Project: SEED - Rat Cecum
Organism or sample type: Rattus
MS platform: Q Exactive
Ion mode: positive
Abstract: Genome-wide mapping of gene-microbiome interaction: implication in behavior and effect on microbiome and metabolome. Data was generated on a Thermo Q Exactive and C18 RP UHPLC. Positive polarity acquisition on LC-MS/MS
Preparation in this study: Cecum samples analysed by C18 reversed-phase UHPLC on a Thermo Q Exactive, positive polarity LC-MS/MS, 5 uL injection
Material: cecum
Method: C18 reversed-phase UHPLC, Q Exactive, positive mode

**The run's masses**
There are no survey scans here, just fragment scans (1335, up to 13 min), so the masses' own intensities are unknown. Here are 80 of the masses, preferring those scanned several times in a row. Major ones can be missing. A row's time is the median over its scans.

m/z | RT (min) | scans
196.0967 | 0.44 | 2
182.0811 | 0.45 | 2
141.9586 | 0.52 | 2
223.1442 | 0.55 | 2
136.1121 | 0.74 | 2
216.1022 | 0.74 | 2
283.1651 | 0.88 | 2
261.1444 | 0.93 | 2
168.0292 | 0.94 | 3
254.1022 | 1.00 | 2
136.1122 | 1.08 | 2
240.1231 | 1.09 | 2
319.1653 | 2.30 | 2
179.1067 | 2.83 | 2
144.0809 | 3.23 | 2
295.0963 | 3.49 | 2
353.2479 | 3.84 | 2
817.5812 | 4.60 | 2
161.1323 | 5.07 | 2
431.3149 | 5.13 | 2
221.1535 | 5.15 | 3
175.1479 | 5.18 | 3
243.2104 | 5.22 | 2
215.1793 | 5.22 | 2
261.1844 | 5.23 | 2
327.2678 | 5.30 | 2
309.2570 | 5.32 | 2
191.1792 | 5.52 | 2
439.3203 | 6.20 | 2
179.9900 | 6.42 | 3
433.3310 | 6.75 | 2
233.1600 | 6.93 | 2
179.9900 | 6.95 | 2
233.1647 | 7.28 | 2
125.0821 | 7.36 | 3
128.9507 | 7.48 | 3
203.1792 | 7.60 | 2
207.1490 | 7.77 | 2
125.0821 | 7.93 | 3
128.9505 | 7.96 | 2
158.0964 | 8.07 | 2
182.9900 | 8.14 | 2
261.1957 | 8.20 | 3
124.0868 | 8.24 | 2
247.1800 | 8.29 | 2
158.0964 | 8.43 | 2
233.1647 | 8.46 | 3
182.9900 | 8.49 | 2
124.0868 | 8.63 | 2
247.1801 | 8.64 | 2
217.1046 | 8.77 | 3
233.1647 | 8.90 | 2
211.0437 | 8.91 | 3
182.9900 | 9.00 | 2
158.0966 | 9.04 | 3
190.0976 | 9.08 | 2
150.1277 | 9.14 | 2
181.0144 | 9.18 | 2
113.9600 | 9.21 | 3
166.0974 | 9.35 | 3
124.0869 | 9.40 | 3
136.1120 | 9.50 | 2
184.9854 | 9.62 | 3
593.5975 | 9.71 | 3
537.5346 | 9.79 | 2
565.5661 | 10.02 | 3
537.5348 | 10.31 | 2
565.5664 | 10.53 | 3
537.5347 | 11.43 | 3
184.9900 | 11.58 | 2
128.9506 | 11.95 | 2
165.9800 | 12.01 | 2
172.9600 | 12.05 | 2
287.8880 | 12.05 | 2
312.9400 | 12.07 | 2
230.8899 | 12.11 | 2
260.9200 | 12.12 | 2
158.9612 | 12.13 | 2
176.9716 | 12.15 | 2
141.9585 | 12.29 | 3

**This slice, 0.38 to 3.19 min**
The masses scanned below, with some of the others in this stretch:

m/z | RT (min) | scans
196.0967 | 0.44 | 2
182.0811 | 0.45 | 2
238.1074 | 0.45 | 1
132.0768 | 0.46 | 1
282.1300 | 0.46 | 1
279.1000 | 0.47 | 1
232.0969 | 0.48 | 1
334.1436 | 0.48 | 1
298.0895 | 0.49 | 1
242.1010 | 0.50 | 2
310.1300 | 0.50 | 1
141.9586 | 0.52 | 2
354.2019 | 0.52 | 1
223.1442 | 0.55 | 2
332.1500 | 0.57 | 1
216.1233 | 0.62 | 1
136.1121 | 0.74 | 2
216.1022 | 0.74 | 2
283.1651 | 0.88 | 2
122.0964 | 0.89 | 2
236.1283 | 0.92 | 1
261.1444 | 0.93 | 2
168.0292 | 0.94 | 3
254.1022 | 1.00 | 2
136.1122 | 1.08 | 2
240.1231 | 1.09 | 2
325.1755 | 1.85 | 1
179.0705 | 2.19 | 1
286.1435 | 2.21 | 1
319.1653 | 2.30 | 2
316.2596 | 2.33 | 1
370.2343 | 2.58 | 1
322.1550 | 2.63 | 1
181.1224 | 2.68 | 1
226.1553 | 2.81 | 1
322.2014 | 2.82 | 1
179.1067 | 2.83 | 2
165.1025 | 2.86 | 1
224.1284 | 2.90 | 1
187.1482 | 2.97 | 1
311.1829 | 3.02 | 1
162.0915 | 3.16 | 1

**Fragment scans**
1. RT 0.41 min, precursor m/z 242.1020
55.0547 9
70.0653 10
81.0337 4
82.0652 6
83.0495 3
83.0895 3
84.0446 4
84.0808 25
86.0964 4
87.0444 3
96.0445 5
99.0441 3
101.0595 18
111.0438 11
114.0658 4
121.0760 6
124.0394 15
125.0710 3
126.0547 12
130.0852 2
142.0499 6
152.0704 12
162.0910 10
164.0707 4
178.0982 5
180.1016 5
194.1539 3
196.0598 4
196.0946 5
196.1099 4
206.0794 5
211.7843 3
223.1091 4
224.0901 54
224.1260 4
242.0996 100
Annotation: Neutral losses: C6H10O4 to 96.0445. Small ions: 152.0704 C8H10NO2+, 142.0499 C6H8NO3+, 126.0547 C6H8NO2+, 125.0710 C6H9N2O+, 124.0394 C6H6NO2+, 121.0760 C7H9N2+, 114.0658 C4H8N3O+, 111.0438 C6H7O2+, 101.0595 C5H9O2+, 96.0445 C5H6NO+, 87.0444 C4H7O2+, 86.0964 C5H12N+, 84.0808 C5H10N+, 84.0446 C4H6NO+, 83.0495 C5H7O+, 82.0652 C5H8N+, 81.0337 C5H5O+, 70.0653 C4H8N+, 55.0547 C4H7+. Possible markers: 84.0808 (lysine or pipecolate immonium), 70.0653 (proline immonium).

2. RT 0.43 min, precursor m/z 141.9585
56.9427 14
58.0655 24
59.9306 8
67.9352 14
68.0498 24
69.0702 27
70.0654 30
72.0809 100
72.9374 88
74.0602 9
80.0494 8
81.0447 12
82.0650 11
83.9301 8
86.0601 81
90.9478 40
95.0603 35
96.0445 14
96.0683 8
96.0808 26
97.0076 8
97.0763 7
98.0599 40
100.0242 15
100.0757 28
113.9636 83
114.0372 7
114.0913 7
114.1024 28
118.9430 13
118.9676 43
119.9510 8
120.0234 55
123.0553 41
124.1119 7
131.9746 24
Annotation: Likely iron adduct ion: FeC3H4NO2+. This scan alone may not settle the call. (p = 0.94)

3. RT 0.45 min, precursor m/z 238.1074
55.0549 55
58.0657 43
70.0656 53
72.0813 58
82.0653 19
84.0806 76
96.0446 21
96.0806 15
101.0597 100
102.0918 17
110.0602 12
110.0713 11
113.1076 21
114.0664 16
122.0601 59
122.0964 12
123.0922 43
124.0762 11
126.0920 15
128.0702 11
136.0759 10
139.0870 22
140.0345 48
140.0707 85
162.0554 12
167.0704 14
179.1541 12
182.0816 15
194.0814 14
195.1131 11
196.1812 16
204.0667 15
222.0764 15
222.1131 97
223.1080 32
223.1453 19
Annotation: C12H16NO4+; most likely C12H15NO4 as [M+H]+. No structure assigned. This scan alone may not settle the call. (p = 0.83).
Ranked candidates for C12H15NO4 [M+H]+:
  4-(4-carboxybutylamino)benzoic acid, O=C(O)CCCCNc1ccc(C(=O)O)cc1, p=0.14
  not listed, p=0.86
Peaks:
  55.0549 C4H7+
  58.0657 C3H8N+
  70.0656 C4H8N+
  72.0813 C4H10N+
  82.0653 C5H8N+
  84.0806 C5H10N+
  96.0446 C5H6NO+
  96.0806 C6H10N+
  101.0597 C5H9O2+
  102.0918 C5H12NO+
  110.0602 C6H8NO+
  122.0601 C7H8NO+
  122.0964 C8H12N+
  124.0762 C7H10NO+
  126.0920 C7H12NO+
  128.0702 C6H10NO2+
  136.0759 C8H10NO+
  140.0345 C6H6NO3+ (loss of C6H10O)
  140.0707 C7H10NO2+ (loss of C5H6O2)
  162.0554 C9H8NO2+ (loss of C3H8O2)
  167.0704 C9H11O3+ (loss of C3H5NO)
  182.0816 C9H12NO3+ (loss of C3H4O)
  194.0814 C10H12NO3+ (loss of C2H4O)
  222.0764 C11H12NO4+ (loss of CH4)

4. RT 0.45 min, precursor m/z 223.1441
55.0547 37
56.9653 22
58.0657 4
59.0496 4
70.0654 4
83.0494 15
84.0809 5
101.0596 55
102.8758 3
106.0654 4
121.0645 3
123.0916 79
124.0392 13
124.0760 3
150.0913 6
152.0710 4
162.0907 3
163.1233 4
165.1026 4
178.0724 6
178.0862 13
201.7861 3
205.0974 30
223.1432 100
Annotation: Tentative composition C12H19N2O2+. (p = 0.64).
Peaks:
  55.0547 C4H7+
  58.0657 C3H8N+
  59.0496 C3H7O+
  70.0654 C4H8N+
  83.0494 C5H7O+
  84.0809 C5H10N+
  101.0596 C5H9O2+
  106.0654 C7H8N+
  121.0645 C8H9O+
  123.0916 C7H11N2+
  124.0392 C6H6NO2+ (loss of C6H13N)
  150.0913 C9H12NO+ (loss of C3H7NO)
  152.0710 C8H10NO2+ (loss of C4H9N)
  162.0907 C10H12NO+ (loss of C2H7NO)
  163.1233 C10H15N2+ (loss of C2H4O2)
  165.1026 C9H13N2O+ (loss of C3H6O)
  178.0862 C10H12NO2+ (loss of C2H7N)
  223.1432 precursor

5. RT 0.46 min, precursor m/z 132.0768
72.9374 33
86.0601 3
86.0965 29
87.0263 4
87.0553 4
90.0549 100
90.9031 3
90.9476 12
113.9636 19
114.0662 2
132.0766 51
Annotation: [M+H]+ of C4H9N3O2, probably Creatine, CN(CC(=O)O)C(=N)N. (p = 0.87). Class: Carboxylic acids and derivatives.
Ranked candidates for C4H9N3O2 [M+H]+:
  Creatine, CN(CC(=O)O)C(=N)N, p=0.87
  not listed, p=0.13
Peaks:
  90.0549 C3H8NO2+ (loss of CH2N2)
  132.0766 precursor

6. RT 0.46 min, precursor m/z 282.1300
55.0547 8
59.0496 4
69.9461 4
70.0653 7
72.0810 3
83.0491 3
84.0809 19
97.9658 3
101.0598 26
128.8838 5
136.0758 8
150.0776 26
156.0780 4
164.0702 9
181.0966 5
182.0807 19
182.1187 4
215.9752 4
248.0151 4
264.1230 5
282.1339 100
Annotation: Small ions: 150.0776 C6H8N5+, 101.0598 C5H9O2+, 84.0809 C5H10N+, 83.0491 C5H7O+, 72.0810 C4H10N+, 70.0653 C4H8N+, 59.0496 C3H7O+, 55.0547 C4H7+. Possible markers: 84.0809 (lysine or pipecolate immonium), 70.0653 (proline immonium).

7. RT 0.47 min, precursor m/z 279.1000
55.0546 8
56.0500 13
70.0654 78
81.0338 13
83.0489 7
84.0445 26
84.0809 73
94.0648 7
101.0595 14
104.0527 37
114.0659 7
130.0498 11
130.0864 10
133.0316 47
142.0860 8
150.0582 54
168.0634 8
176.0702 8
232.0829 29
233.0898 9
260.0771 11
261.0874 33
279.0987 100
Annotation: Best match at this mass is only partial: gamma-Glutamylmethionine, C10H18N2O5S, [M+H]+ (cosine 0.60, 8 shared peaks). Ranked ion formulas (unconfirmed): C10H19N2O5S+, score 0.64. Top candidate: [M+H]+ of C10H18N2O5S. Assuming C10H19N2O5S+: peaks explained: 176.0702 C10H10NO2+, 150.0582 C5H12NO2S+, 142.0860 C7H12NO2+, 133.0316 C5H9O2S+, 130.0864 C6H12NO2+, 130.0498 C5H8NO3+, 104.0527 C4H10NS+, 101.0595 C5H9O2+, 94.0648 C6H8N+, 84.0809 C5H10N+, 84.0445 C4H6NO+, 83.0489 C5H7O+, 81.0338 C5H5O+, 70.0654 C4H8N+, 56.0500 C3H6N+, 55.0546 C4H7+. Neutral losses: C5H7NO3 to 150.0582.

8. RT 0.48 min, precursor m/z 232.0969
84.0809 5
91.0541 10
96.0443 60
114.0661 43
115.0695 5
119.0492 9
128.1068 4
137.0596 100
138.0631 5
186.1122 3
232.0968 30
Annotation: Tentative composition C13H14NO3+. (p = 0.58).
Ranked candidates for C13H14NO3 [M]+:
  Oc1ccc[n+](CCc2ccc(O)c(O)c2)c1 (in silico), p=0.18
  not listed, p=0.82
Peaks:
  84.0809 C5H10N+
  91.0541 C7H7+
  96.0443 C5H6NO+
  119.0492 C8H7O+
  137.0596 C8H9O2+ (loss of C5H5NO)
  232.0968 precursor

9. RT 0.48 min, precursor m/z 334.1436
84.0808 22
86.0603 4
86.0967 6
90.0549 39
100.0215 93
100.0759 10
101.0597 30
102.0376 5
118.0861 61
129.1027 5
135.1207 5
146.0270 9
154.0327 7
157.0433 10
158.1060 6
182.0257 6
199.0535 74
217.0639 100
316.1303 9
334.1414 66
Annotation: Small ions: 118.0861 C5H12NO2+, 101.0597 C5H9O2+, 100.0759 C5H10NO+, 90.0549 C3H8NO2+, 86.0967 C5H12N+, 84.0808 C5H10N+. Possible markers: 84.0808 (lysine or pipecolate immonium).

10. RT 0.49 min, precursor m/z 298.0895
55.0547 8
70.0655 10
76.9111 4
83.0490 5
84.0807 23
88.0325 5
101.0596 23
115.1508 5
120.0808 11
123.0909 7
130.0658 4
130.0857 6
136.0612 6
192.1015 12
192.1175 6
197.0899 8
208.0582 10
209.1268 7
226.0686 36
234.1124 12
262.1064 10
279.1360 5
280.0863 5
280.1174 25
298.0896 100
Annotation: C11H17NNaO7+; most likely C11H17NO7 as [M+Na]+. No structure assigned. This scan alone may not settle the call. (p = 0.92).
Ranked candidates for C11H17NO7 [M+Na]+:
  CC(O)=NC1C2OCC(O2)C(O)C1OC(C)C(=O)O, p=0.43
  CC(=O)NC1C2COC(O2)C(O)C1OC(C)C(=O)O, p=0.04
  not listed, p=0.53
Peaks:
  55.0547 C4H7+
  70.0655 C4H8N+
  83.0490 C5H7O+
  84.0807 C5H10N+
  101.0596 C5H9O2+
  120.0808 C8H10N+
  130.0658 C9H8N+
  130.0857 C6H12NO2+
  136.0612 C4H10NO4+
  208.0582 C8H11NNaO4+ (loss of C3H6O3)
  226.0686 C8H13NNaO5+ (loss of C3H4O2)
  298.0896 precursor

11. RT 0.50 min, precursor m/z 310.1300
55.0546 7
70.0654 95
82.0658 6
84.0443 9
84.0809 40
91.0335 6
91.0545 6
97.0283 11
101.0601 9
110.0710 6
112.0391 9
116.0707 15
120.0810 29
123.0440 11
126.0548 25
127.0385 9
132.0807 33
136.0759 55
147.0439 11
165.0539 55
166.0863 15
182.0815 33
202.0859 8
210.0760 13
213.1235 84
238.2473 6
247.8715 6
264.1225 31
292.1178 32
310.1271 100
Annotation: The ion is C15H20NO6+. (p = 0.99). Class: Carboxylic acids and derivatives.
Peaks:
  55.0546 C4H7+
  70.0654 C4H8N+
  82.0658 C5H8N+
  84.0443 C4H6NO+
  84.0809 C5H10N+
  91.0545 C7H7+
  97.0283 C5H5O2+
  101.0601 C5H9O2+
  112.0391 C5H6NO2+
  116.0707 C5H10NO2+
  120.0810 C8H10N+
  123.0440 C7H7O2+
  126.0548 C6H8NO2+
  127.0385 C6H7O3+
  132.0807 C9H10N+
  136.0759 C8H10NO+
  147.0439 C9H7O2+
  165.0539 C9H9O3+
  166.0863 C9H12NO2+
  182.0815 C9H12NO3+
  202.0859 C12H12NO2+
  210.0760 C10H12NO4+
  264.1225 C14H18NO4+ (loss of CH2O2)
  292.1178 C15H18NO5+ (loss of H2O)
  310.1271 precursor

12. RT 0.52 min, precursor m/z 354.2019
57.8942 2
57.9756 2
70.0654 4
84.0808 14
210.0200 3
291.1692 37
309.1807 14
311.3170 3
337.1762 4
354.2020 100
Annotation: Tentative composition C17H28N3O5+. (p = 0.64).
Peaks:
  70.0654 C4H8N+
  84.0808 C5H10N+
  291.1692 C16H23N2O3+ (loss of CH5NO2)
  309.1807 C16H25N2O4+ (loss of CH3NO)
  337.1762 C17H25N2O5+ (loss of NH3)
  354.2020 precursor

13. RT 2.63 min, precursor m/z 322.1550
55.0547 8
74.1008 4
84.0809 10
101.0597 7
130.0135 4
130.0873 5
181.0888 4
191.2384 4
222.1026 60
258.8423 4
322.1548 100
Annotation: Level 4: C19H19N3O2 | [M+H]+.
Peaks:
  55.0547 C4H7+
  84.0809 C5H10N+
  101.0597 C5H9O2+
  222.1026 C14H12N3+
  322.1548 precursor

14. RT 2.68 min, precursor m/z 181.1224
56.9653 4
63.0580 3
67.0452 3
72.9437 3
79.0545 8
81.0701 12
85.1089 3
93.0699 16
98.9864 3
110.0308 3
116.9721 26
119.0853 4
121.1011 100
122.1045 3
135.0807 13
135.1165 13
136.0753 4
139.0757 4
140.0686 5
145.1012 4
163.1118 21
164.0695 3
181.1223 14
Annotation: The ion is C11H17O2+. (p = 1.00).
Peaks:
  79.0545 C6H7+
  81.0701 C6H9+
  93.0699 C7H9+ (loss of C4H8O2)
  119.0853 C9H11+ (loss of C2H6O2)
  121.1011 C9H13+ (loss of C2H4O2)
  135.0807 C9H11O+ (loss of C2H6O)
  135.1165 C10H15+ (loss of CH2O2)
  145.1012 C11H13+ (loss of 2 H2O)
  163.1118 C11H15O+ (loss of H2O)
  181.1223 precursor

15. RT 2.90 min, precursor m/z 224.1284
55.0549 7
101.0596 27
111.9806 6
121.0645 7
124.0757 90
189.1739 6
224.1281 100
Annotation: The ion is C12H18NO3+. (p = 1.00).
Peaks:
  55.0549 C4H7+
  101.0596 C5H9O2+
  121.0645 C8H9O+
  124.0757 C7H10NO+
  224.1281 precursor

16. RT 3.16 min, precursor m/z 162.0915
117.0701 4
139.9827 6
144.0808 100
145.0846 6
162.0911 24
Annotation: C10H12NO+; most likely C10H11NO as [M+H]+. No structure assigned. (p = 0.98). Class: Indoles and derivatives.
Ranked candidates for C10H11NO [M+H]+:
  Indole-3-ethanol, OCCc1c[nH]c2ccccc12, p=0.32
  2-(2H-isoindol-5-yl)ethanol, OCCc1ccc2c[nH]cc2c1, p=0.03
  not listed, p=0.65
Peaks:
  144.0808 C10H10N+ (loss of H2O)
  162.0911 precursor

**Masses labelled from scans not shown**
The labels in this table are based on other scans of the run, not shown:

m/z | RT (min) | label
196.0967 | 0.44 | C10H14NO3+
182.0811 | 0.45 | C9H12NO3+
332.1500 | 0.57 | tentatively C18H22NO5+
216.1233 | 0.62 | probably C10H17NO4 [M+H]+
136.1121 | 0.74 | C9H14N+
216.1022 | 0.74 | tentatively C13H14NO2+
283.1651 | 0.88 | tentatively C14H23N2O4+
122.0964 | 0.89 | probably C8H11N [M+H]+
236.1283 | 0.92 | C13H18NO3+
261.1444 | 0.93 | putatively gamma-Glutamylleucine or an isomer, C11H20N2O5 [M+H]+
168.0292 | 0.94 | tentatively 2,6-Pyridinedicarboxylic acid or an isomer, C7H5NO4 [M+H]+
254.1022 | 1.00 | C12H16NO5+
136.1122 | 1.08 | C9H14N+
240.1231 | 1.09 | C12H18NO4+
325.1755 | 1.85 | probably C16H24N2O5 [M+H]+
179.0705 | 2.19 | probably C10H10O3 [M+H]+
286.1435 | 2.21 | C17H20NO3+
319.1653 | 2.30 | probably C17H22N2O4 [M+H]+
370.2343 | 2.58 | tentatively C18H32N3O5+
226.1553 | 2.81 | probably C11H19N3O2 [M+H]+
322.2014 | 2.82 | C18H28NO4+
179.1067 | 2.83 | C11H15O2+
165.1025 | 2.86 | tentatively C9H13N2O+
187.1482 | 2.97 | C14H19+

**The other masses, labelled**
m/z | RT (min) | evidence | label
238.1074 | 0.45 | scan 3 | probably C12H15NO4 [M+H]+
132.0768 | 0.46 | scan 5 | likely Creatine, C4H9N3O2 [M+H]+
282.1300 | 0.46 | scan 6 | unassigned
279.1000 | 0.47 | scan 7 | unassigned
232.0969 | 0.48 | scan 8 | tentatively C13H14NO3+
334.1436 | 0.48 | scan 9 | unassigned
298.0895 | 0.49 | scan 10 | probably C11H17NO7 [M+Na]+
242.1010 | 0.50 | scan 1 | unassigned
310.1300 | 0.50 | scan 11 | C15H20NO6+
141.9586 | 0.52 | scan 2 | probably an iron adduct ion
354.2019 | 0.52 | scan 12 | tentatively C17H28N3O5+
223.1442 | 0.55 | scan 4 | tentatively C12H19N2O2+
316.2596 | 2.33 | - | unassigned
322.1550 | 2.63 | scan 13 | probably C19H19N3O2 [M+H]+
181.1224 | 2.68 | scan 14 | C11H17O2+
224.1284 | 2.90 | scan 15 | C12H18NO3+
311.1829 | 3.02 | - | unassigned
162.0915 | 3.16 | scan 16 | probably C10H11NO [M+H]+